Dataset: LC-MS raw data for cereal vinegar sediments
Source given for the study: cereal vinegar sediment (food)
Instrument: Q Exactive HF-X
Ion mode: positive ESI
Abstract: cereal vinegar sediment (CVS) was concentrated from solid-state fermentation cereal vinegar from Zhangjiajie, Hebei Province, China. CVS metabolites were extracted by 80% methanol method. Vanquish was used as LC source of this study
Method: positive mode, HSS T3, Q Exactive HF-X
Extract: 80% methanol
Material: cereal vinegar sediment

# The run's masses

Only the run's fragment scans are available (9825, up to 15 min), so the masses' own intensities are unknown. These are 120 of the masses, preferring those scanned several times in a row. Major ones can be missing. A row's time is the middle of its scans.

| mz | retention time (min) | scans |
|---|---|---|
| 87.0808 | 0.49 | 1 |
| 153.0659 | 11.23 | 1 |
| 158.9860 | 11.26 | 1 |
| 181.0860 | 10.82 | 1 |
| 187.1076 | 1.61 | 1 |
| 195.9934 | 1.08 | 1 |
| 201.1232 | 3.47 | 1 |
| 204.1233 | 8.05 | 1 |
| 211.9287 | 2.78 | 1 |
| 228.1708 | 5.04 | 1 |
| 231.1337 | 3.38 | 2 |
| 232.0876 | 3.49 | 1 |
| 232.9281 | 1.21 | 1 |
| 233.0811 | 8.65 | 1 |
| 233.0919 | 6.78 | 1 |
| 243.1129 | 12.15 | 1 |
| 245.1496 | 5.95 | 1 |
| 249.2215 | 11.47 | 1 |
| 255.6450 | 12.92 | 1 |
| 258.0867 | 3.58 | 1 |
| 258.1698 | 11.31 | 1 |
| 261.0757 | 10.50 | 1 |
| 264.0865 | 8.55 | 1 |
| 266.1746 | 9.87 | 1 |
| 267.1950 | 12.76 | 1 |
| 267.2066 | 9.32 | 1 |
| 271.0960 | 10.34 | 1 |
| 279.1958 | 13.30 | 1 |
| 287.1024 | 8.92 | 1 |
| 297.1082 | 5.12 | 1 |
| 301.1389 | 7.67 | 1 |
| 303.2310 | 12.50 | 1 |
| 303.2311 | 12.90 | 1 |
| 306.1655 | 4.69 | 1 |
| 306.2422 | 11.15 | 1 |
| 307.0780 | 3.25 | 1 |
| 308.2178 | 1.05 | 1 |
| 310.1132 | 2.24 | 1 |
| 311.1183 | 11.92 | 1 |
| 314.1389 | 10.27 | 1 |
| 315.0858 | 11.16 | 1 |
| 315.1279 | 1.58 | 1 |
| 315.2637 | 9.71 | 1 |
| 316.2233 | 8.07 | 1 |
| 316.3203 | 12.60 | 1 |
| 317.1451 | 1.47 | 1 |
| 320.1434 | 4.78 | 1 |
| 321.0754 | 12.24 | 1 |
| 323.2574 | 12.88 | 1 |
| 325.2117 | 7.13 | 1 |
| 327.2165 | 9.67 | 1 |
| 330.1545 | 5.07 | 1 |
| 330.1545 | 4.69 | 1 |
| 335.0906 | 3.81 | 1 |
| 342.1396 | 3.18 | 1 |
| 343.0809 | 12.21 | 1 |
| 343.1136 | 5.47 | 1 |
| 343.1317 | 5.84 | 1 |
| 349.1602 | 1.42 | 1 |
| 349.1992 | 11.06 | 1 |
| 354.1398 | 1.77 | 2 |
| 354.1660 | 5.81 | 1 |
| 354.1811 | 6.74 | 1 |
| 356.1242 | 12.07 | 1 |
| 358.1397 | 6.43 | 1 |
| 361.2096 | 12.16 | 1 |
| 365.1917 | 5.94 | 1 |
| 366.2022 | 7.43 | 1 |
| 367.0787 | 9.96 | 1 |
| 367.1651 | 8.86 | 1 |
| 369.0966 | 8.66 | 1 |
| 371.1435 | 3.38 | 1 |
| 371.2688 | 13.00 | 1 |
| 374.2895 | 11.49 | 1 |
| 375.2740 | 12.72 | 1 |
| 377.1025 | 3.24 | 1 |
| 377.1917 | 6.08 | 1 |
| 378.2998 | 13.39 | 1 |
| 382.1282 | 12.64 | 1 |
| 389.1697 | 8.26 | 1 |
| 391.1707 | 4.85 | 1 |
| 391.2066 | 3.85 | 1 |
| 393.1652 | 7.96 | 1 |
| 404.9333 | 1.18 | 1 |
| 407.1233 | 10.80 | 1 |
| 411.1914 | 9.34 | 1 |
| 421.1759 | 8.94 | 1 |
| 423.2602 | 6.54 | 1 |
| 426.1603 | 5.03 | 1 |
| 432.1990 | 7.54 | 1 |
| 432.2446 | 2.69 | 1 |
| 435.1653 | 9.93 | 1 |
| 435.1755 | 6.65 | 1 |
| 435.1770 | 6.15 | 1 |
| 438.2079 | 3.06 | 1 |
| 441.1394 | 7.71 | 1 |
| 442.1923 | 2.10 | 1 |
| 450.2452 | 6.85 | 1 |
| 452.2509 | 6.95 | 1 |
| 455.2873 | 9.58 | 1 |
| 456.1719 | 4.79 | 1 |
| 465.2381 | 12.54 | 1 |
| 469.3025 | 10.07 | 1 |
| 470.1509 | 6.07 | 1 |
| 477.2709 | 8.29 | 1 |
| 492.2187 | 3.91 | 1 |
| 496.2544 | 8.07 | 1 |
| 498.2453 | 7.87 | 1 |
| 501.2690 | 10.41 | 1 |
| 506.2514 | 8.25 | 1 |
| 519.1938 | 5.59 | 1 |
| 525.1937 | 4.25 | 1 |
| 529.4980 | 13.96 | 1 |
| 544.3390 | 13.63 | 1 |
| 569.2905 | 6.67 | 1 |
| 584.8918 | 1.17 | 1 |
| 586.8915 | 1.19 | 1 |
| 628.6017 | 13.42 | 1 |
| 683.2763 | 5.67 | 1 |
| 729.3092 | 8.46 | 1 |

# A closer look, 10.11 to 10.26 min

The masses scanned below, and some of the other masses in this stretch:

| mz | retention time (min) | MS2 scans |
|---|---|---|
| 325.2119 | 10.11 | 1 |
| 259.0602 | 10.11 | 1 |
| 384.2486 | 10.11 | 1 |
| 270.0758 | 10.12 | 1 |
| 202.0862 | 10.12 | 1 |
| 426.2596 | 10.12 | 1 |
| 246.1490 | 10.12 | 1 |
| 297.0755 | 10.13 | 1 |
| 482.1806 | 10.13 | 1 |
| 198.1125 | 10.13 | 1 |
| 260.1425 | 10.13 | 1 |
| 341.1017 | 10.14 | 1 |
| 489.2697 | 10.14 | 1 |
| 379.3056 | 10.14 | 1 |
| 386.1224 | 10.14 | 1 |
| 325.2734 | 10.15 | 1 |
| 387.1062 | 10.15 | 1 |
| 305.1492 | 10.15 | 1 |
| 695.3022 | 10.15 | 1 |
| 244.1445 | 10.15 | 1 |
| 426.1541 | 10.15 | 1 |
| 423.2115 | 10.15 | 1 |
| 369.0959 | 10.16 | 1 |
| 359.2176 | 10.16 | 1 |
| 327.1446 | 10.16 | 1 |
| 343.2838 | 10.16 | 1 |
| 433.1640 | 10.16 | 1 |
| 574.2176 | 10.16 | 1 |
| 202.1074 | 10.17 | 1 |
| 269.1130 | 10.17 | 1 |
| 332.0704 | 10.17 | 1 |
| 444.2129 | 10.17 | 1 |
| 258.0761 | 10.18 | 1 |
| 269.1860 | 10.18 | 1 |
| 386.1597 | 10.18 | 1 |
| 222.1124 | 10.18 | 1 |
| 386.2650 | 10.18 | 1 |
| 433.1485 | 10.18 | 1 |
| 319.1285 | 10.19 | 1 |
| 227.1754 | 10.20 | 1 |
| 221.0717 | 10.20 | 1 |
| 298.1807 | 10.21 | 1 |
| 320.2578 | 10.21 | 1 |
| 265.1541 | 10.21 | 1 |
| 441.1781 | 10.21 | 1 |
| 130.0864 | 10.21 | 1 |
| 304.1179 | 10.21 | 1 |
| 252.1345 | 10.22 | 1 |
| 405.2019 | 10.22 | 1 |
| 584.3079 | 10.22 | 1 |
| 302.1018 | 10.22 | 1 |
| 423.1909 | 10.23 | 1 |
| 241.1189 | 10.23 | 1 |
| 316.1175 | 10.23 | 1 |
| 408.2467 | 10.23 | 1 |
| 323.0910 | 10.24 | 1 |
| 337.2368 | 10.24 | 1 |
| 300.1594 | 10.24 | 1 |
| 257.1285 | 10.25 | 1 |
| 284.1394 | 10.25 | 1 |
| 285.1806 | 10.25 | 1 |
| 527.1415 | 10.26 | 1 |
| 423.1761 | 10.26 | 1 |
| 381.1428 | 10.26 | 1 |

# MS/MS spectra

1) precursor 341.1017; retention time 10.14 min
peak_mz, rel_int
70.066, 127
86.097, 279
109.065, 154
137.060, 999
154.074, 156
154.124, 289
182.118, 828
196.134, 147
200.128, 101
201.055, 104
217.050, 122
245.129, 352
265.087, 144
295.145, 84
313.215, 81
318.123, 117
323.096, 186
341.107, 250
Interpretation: Fragments with one fitting formula: 154.124 C9H16NO+, 109.065 C7H9O+, 86.097 C5H12N+, 70.066 C4H8N+. Often a marker: 86.097 (leucine or isoleucine immonium); isomers are possible.

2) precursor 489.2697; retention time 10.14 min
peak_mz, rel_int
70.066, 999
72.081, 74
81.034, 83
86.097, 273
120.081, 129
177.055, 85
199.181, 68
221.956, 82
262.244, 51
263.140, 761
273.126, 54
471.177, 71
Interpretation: Likely formula C25H36N4O6 ([M+H]+, ion C25H37N4O6+).
Peaks: m/z 70.066 C4H8N+; m/z 72.081 C4H10N+; m/z 81.034 C5H5O+; m/z 86.097 C5H12N+; m/z 120.081 C8H10N+; m/z 177.055 C10H9O3+; m/z 199.181 C11H23N2O+; m/z 263.140 C14H19N2O3+

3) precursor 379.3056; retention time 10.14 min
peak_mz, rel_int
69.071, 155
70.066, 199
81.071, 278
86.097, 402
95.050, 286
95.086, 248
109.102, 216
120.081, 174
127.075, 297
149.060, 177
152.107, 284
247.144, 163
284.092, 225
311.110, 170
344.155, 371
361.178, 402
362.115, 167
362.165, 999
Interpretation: Fragments with one fitting formula: 120.081 C8H10N+, 109.102 C8H13+, 95.086 C7H11+, 95.050 C6H7O+, 86.097 C5H12N+, 81.071 C6H9+, 70.066 C4H8N+, 69.071 C5H9+. Often a marker: 120.081 (phenylalanine immonium), 86.097 (leucine or isoleucine immonium), 70.066 (proline immonium); isomers are possible.

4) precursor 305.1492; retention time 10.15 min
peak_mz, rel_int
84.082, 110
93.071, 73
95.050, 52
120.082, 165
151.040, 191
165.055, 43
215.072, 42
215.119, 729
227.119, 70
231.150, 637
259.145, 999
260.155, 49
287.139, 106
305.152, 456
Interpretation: Ion formula C16H21N2O4+; adduct and structure open.
Peaks: m/z 84.082 C5H10N+; m/z 93.071 C7H9+; m/z 95.050 C6H7O+; m/z 120.082 C8H10N+ loss of C8H11NO4; m/z 151.040 C8H7O3+ loss of C8H14N2O; m/z 165.055 C9H9O3+ loss of C7H12N2O; m/z 215.072 C13H11O3+ loss of C3H10N2O; m/z 215.119 C13H15N2O+ loss of C3H6O3; m/z 227.119 C14H15N2O+ loss of C2H6O3; m/z 231.150 C14H19N2O+ loss of C2H2O3; m/z 259.145 C15H19N2O2+ loss of CH2O2; m/z 287.139 C16H19N2O3+ loss of H2O; m/z 305.152 C16H21N2O4+ precursor

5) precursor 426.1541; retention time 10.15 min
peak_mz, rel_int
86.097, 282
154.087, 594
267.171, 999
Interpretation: Fragments with one fitting formula: 154.087 C8H12NO2+, 86.097 C5H12N+. Often a marker: 86.097 (leucine or isoleucine immonium); isomers are possible.

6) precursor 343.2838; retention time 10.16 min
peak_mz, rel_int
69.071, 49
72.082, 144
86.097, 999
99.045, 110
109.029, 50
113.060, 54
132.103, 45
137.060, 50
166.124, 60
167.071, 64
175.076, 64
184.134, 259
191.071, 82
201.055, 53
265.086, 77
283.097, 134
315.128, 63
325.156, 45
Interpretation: Fragments with one fitting formula: 113.060 C6H9O2+, 99.045 C5H7O2+, 86.097 C5H12N+, 72.082 C4H10N+. Often a marker: 86.097 (leucine or isoleucine immonium); isomers are possible.

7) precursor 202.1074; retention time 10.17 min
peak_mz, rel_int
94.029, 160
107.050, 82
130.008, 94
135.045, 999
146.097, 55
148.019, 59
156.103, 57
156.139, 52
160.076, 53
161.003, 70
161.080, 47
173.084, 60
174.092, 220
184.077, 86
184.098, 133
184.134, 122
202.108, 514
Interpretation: Ion formula C9H16NO4+; adduct and structure open.
Peaks: m/z 94.029 C5H4NO+; m/z 107.050 C7H7O+; m/z 135.045 C8H7O2+; m/z 156.103 C8H14NO2+ loss of CH2O2; m/z 184.098 C9H14NO3+ loss of H2O; m/z 202.108 C9H16NO4+ precursor

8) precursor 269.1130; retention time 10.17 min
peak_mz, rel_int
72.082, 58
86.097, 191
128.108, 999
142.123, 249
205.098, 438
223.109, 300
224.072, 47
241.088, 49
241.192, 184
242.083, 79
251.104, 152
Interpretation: Ion formula C12H17N2O5+; adduct and structure open.
Peaks: m/z 72.082 C4H10N+ loss of C8H7NO5; m/z 86.097 C5H12N+ loss of C7H5NO5; m/z 128.108 C7H14NO+ loss of C5H3NO4; m/z 205.098 C11H13N2O2+ loss of CH2O2 + H2O; m/z 223.109 C11H15N2O3+ loss of CH2O2; m/z 251.104 C12H15N2O4+ loss of H2O

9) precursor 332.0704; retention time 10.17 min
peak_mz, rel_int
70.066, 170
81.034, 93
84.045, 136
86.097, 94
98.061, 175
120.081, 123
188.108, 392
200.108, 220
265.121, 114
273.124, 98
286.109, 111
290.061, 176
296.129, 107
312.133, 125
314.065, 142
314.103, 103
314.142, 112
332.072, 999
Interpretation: Precursor loses C2H2O to 290.061. Fragments with one fitting formula: 120.081 C8H10N+, 98.061 C5H8NO+, 86.097 C5H12N+, 84.045 C4H6NO+, 81.034 C5H5O+, 70.066 C4H8N+. Often a marker: 120.081 (phenylalanine immonium), 86.097 (leucine or isoleucine immonium), 84.045 (glutamate or glutamine fragment); isomers are possible. Candidate ion formulas, none certain: C15H14N3O4S+ 0.13.

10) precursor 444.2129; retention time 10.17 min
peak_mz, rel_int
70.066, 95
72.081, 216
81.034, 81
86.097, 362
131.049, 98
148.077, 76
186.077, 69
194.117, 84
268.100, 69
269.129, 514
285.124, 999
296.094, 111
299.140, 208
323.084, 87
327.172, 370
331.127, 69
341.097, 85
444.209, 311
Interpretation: Best ion formula, uncertain: C23H30N3O6+.
Peaks: m/z 70.066 C4H8N+; m/z 72.081 C4H10N+; m/z 81.034 C5H5O+; m/z 86.097 C5H12N+; m/z 131.049 C9H7O+; m/z 148.077 C9H10NO+; m/z 186.077 C8H12NO4+; m/z 269.129 C16H17N2O2+ loss of C7H13NO4; m/z 285.124 C16H17N2O3+ loss of C7H13NO3; m/z 296.094 C17H14NO4+ loss of C6H16N2O2; m/z 299.140 C17H19N2O3+ loss of C6H11NO3; m/z 327.172 C19H23N2O3+ loss of C4H7NO3

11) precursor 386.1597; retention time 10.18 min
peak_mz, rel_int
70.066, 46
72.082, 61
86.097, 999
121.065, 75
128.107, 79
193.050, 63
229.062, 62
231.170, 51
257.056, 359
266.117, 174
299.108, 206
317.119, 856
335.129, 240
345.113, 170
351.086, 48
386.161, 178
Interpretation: Fragments with one fitting formula: 128.107 C7H14NO+, 121.065 C8H9O+, 86.097 C5H12N+, 72.082 C4H10N+. Often a marker: 86.097 (leucine or isoleucine immonium); isomers are possible.

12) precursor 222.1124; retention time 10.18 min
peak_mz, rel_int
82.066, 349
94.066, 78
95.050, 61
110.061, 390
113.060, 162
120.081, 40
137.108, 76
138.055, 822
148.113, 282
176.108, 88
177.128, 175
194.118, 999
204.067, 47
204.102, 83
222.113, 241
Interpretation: Likely formula C12H15NO3 ([M+H]+, ion C12H16NO3+).
Peaks: m/z 82.066 C5H8N+ loss of C7H8O3; m/z 94.066 C6H8N+ loss of C6H8O3; m/z 95.050 C6H7O+ loss of C6H9NO2; m/z 110.061 C6H8NO+ loss of C6H8O2; m/z 113.060 C6H9O2+ loss of C6H7NO; m/z 120.081 C8H10N+ loss of C4H6O3; m/z 138.055 C7H8NO2+ loss of C5H8O; m/z 148.113 C10H14N+ loss of C2H2O3; m/z 176.108 C11H14NO+ loss of CH2O2; m/z 194.118 C11H16NO2+ loss of CO; m/z 204.102 C12H14NO2+ loss of H2O; m/z 222.113 C12H16NO3+ precursor
Structure candidates for C12H15NO3 [M+H]+, most likely first: CCC(C)C1C(=O)OCc2ccc(C=O)n21 0.24; Cc1ccc(C=O)n1C1C(=O)OC(C)C1C (in silico) 0.03; not listed 0.73

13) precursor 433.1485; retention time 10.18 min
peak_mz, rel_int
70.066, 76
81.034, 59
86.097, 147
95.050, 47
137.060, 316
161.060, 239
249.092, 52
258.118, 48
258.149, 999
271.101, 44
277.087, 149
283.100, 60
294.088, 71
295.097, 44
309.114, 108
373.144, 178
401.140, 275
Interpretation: Fragments with one fitting formula: 86.097 C5H12N+, 81.034 C5H5O+, 70.066 C4H8N+.

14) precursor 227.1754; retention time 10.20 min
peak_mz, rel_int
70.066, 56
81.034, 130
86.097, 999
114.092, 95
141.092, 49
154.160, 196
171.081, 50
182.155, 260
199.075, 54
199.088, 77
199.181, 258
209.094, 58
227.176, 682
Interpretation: Likely formula C12H22N2O2 ([M+H]+, ion C12H23N2O2+).
Peaks: m/z 70.066 C4H8N+ loss of C8H15NO2; m/z 81.034 C5H5O+ loss of C7H18N2O; m/z 86.097 C5H12N+ loss of C7H11NO2; m/z 114.092 C6H12NO+ loss of C6H11NO; m/z 141.092 C8H13O2+ loss of C4H10N2; m/z 154.160 C10H20N+ loss of C2H3NO2; m/z 182.155 C11H20NO+ loss of CH3NO; m/z 199.181 C11H23N2O+ loss of CO; m/z 227.176 C12H23N2O2+ precursor
Structure candidates, most likely first: Cyclo(L-leucyl-leucyl), CC(C)CC1NC(=O)C(CC(C)C)NC1=O as [M+H]+ 0.34; Leucylleucine, CC(C)CC(N)C(=O)NC(CC(C)C)C(=O)O as [M+H-H2O]+ 0.05; Cyclo-(Leu-Ile), CCC(C)C1N=C(O)C(CC(C)C)N=C1O as [M+H]+ 0.05; not listed 0.56

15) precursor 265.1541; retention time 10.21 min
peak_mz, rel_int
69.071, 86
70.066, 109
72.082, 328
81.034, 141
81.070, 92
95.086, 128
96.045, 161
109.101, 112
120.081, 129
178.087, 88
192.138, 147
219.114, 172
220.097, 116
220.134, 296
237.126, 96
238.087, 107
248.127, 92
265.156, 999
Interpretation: Best ion formula, uncertain: C14H21N2O3+.
Peaks: m/z 69.071 C5H9+ loss of C9H12N2O3; m/z 70.066 C4H8N+ loss of C10H13NO3; m/z 72.082 C4H10N+ loss of C10H11NO3; m/z 81.034 C5H5O+ loss of C9H16N2O2; m/z 81.070 C6H9+ loss of C8H12N2O3; m/z 95.086 C7H11+ loss of C7H10N2O3; m/z 96.045 C5H6NO+ loss of C9H15NO2; m/z 109.101 C8H13+ loss of C6H8N2O3; m/z 120.081 C8H10N+ loss of C6H11NO3; m/z 178.087 C10H12NO2+ loss of C4H9NO; m/z 192.138 C12H18NO+ loss of C2H3NO2; m/z 219.114 C12H15N2O2+ loss of C2H6O; m/z 220.097 C12H14NO3+ loss of C2H7N; m/z 220.134 C13H18NO2+ loss of CH3NO; m/z 265.156 C14H21N2O3+ precursor

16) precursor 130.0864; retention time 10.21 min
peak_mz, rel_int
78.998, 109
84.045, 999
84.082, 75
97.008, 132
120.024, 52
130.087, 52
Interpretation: Ion formula C6H12NO2+; adduct and structure open.
Peaks: m/z 84.045 C4H6NO+ loss of C2H6O; m/z 84.082 C5H10N+ loss of CH2O2; m/z 130.087 C6H12NO2+ precursor

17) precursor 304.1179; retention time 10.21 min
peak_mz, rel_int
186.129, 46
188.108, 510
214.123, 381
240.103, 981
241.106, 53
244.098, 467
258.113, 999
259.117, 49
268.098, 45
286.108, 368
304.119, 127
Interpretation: Ion formula C16H18NO5+; adduct and structure open.
Peaks: m/z 186.129 C13H16N+ loss of C3H2O5; m/z 188.108 C12H14NO+ loss of C4H4O4; m/z 214.123 C14H16NO+ loss of C2H2O4; m/z 240.103 C15H14NO2+ loss of CH2O2 + H2O; m/z 244.098 C14H14NO3+ loss of C2H4O2; m/z 258.113 C15H16NO3+ loss of CH2O2; m/z 268.098 C16H14NO3+ loss of 2 H2O; m/z 286.108 C16H16NO4+ loss of H2O; m/z 304.119 C16H18NO5+ precursor

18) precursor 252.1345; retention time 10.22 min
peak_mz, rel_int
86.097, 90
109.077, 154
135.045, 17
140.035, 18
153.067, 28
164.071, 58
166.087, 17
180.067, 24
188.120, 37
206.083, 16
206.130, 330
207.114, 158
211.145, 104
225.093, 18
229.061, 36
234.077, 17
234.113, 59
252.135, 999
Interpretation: Likely formula C12H17N3O3 ([M+H]+, ion C12H18N3O3+).
Peaks: m/z 86.097 C5H12N+ loss of C7H6N2O3; m/z 109.077 C6H9N2+ loss of C6H9NO3; m/z 135.045 C8H7O2+ loss of C4H11N3O; m/z 140.035 C6H6NO3+ loss of C6H12N2; m/z 153.067 C7H9N2O2+ loss of C5H9NO; m/z 164.071 C9H10NO2+ loss of C3H8N2O; m/z 166.087 C9H12NO2+ loss of C3H6N2O; m/z 180.067 C9H10NO3+ loss of C3H8N2; m/z 188.120 C11H14N3+ loss of CH2O2 + H2O; m/z 206.083 C11H12NO3+ loss of CH6N2; m/z 206.130 C11H16N3O+ loss of CH2O2; m/z 207.114 C11H15N2O2+ loss of CH3NO; m/z 252.135 C12H18N3O3+ precursor

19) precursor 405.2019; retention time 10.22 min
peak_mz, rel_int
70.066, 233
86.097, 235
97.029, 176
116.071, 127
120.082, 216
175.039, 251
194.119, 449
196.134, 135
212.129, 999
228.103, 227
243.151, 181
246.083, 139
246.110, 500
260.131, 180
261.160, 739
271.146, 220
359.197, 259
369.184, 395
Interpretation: Ion formula C21H29N2O6+; adduct and structure open. Likely class: Carboxylic acids and derivatives.
Peaks: m/z 70.066 C4H8N+; m/z 86.097 C5H12N+; m/z 97.029 C5H5O2+; m/z 116.071 C5H10NO2+; m/z 120.082 C8H10N+; m/z 175.039 C10H7O3+; m/z 194.119 C11H16NO2+; m/z 196.134 C11H18NO2+; m/z 212.129 C11H18NO3+ loss of C10H11NO3; m/z 228.103 C14H14NO2+ loss of C7H15NO4; m/z 243.151 C15H19N2O+ loss of C6H10O5; m/z 260.131 C18H16N2+•; m/z 271.146 C16H19N2O2+ loss of C5H10O4; m/z 359.197 C20H27N2O4+ loss of CH2O2; m/z 369.184 C21H25N2O4+ loss of 2 H2O

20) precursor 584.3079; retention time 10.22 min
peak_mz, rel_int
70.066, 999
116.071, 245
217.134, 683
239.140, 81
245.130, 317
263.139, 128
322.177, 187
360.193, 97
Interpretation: Likely formula C30H41N5O7 ([M+H]+, ion C30H42N5O7+). Likely class: Polypeptides.
Peaks: m/z 70.066 C4H8N+; m/z 116.071 C5H10NO2+; m/z 217.134 C13H17N2O+; m/z 239.140 C12H19N2O3+; m/z 245.130 C14H17N2O2+; m/z 263.139 C14H19N2O3+; m/z 322.177 C16H24N3O4+; m/z 360.193 C19H26N3O4+
Structure candidates for C30H41N5O7 [M+H]+, most likely first: CCC(C)C(NC(=O)C1CCC(=O)N1)C(=O)N1CCCC1C(=O)NC(Cc1ccccc1)C(=O)N1CCCC1C(=O)O (in silico) 0.12; not listed 0.88

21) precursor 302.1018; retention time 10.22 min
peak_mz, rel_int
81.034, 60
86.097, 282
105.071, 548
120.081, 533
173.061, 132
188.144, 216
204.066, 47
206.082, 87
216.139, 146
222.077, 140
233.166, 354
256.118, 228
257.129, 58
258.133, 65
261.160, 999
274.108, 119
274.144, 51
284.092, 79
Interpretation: Best ion formula, uncertain: C16H16NO5+.

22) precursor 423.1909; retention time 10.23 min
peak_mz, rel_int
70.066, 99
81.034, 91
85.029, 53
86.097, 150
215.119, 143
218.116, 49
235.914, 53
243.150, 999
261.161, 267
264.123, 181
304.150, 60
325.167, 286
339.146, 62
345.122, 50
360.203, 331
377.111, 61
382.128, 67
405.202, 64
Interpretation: Fragments with one fitting formula: 86.097 C5H12N+, 85.029 C4H5O2+, 81.034 C5H5O+, 70.066 C4H8N+. Often a marker: 86.097 (leucine or isoleucine immonium); isomers are possible.

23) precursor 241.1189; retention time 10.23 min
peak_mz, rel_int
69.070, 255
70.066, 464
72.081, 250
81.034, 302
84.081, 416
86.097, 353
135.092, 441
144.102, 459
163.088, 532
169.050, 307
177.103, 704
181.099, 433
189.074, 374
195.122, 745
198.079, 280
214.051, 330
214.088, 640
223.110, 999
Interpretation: Likely formula C11H16N2O4 ([M+H]+, ion C11H17N2O4+).
Peaks: m/z 69.070 C5H9+ loss of C6H8N2O4; m/z 70.066 C4H8N+ loss of C7H9NO4; m/z 72.081 C4H10N+ loss of C7H7NO4; m/z 81.034 C5H5O+ loss of C6H12N2O3; m/z 84.081 C5H10N+ loss of C6H7NO4; m/z 86.097 C5H12N+ loss of C6H5NO4; m/z 135.092 C8H11N2+ loss of C3H6O4; m/z 144.102 C7H14NO2+ loss of C4H3NO2; m/z 163.088 C9H11N2O+ loss of C2H6O3; m/z 169.050 C8H9O4+ loss of C3H8N2; m/z 177.103 C10H13N2O+ loss of CH2O2 + H2O

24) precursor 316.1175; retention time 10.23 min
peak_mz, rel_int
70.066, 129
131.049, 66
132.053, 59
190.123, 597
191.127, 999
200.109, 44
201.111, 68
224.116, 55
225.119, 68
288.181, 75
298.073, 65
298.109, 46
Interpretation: Ion formula C17H18NO5+; adduct and structure open. A better scan would help confirm this.

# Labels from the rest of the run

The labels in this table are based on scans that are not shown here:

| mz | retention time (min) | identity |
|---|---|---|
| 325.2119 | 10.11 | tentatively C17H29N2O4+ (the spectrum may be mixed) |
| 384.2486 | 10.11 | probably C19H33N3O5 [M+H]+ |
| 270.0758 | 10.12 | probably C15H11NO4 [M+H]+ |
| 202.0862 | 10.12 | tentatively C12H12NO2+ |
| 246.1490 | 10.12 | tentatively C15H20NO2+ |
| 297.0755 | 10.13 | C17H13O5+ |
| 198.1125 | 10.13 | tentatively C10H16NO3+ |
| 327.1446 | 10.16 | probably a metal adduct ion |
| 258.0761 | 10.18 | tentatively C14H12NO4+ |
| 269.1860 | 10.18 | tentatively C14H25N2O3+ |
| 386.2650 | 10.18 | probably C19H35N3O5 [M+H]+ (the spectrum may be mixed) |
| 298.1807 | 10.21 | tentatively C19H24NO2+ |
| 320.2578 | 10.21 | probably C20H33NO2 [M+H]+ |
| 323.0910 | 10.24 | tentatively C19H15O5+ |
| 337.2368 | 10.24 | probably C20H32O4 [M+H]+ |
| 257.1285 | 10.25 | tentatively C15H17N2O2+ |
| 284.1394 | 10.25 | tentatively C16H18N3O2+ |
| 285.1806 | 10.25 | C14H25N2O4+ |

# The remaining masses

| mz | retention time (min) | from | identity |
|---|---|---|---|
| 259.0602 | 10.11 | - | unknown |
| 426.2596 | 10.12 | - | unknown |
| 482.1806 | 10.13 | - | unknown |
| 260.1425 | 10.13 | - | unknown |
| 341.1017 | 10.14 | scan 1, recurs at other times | unknown (perhaps background, or a peak's tail) |
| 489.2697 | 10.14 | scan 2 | probably C25H36N4O6 [M+H]+ |
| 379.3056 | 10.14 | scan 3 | unknown |
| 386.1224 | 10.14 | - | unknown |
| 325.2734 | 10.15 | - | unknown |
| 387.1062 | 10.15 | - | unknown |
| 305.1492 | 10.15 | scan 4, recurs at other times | C16H21N2O4+ (perhaps background, or a peak's tail) |
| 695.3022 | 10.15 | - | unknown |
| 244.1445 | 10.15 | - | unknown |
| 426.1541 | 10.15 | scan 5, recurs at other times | unknown (perhaps background, or a peak's tail) |
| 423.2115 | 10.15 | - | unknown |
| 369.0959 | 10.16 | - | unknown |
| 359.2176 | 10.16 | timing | probably [M+Na]+ of the molecule that gives 337.2368 (C20H32O4) |
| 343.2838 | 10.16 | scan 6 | unknown |
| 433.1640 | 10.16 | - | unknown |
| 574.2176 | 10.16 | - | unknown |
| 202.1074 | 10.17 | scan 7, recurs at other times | C9H16NO4+ (perhaps background, or a peak's tail) |
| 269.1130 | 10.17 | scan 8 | C12H17N2O5+ |
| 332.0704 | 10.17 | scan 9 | unknown |
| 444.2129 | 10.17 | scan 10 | tentatively C23H30N3O6+ |
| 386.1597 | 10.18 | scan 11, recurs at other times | unknown (perhaps background, or a peak's tail) |
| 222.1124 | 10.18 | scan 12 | probably C12H15NO3 [M+H]+ |
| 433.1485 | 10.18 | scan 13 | unknown |
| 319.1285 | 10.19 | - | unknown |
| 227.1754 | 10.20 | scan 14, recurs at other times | probably C12H22N2O2 [M+H]+ (perhaps background, or a peak's tail) |
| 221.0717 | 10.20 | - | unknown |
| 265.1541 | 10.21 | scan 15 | tentatively C14H21N2O3+ |
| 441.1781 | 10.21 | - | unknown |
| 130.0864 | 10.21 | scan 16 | C6H12NO2+ |
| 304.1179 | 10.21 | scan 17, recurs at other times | C16H18NO5+ (perhaps background, or a peak's tail) |
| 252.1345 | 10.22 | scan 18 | probably C12H17N3O3 [M+H]+ |
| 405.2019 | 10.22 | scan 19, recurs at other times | C21H29N2O6+ (perhaps background, or a peak's tail) |
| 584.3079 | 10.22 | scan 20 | probably C30H41N5O7 [M+H]+ |
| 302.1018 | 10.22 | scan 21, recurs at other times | tentatively C16H16NO5+ (perhaps background, or a peak's tail) |
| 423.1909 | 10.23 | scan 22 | unknown |
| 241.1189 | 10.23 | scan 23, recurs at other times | probably C11H16N2O4 [M+H]+ (perhaps background, or a peak's tail) |
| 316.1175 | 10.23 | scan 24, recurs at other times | probably C17H18NO5+ (perhaps background, or a peak's tail) |
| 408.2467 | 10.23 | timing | probably [M+Na]+ of the molecule that gives 386.2650 (C19H35N3O5) |
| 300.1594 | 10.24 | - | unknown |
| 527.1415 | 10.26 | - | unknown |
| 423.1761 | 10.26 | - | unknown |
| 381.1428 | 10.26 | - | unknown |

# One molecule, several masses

- At 10.18 min, 2 masses probably come from one molecule, C19H35N3O5: 386.2650 [M+H]+ and 408.2467 [M+Na]+.
- At 10.24 min, 2 masses probably come from one molecule, C20H32O4: 337.2368 [M+H]+ and 359.2176 [M+Na]+.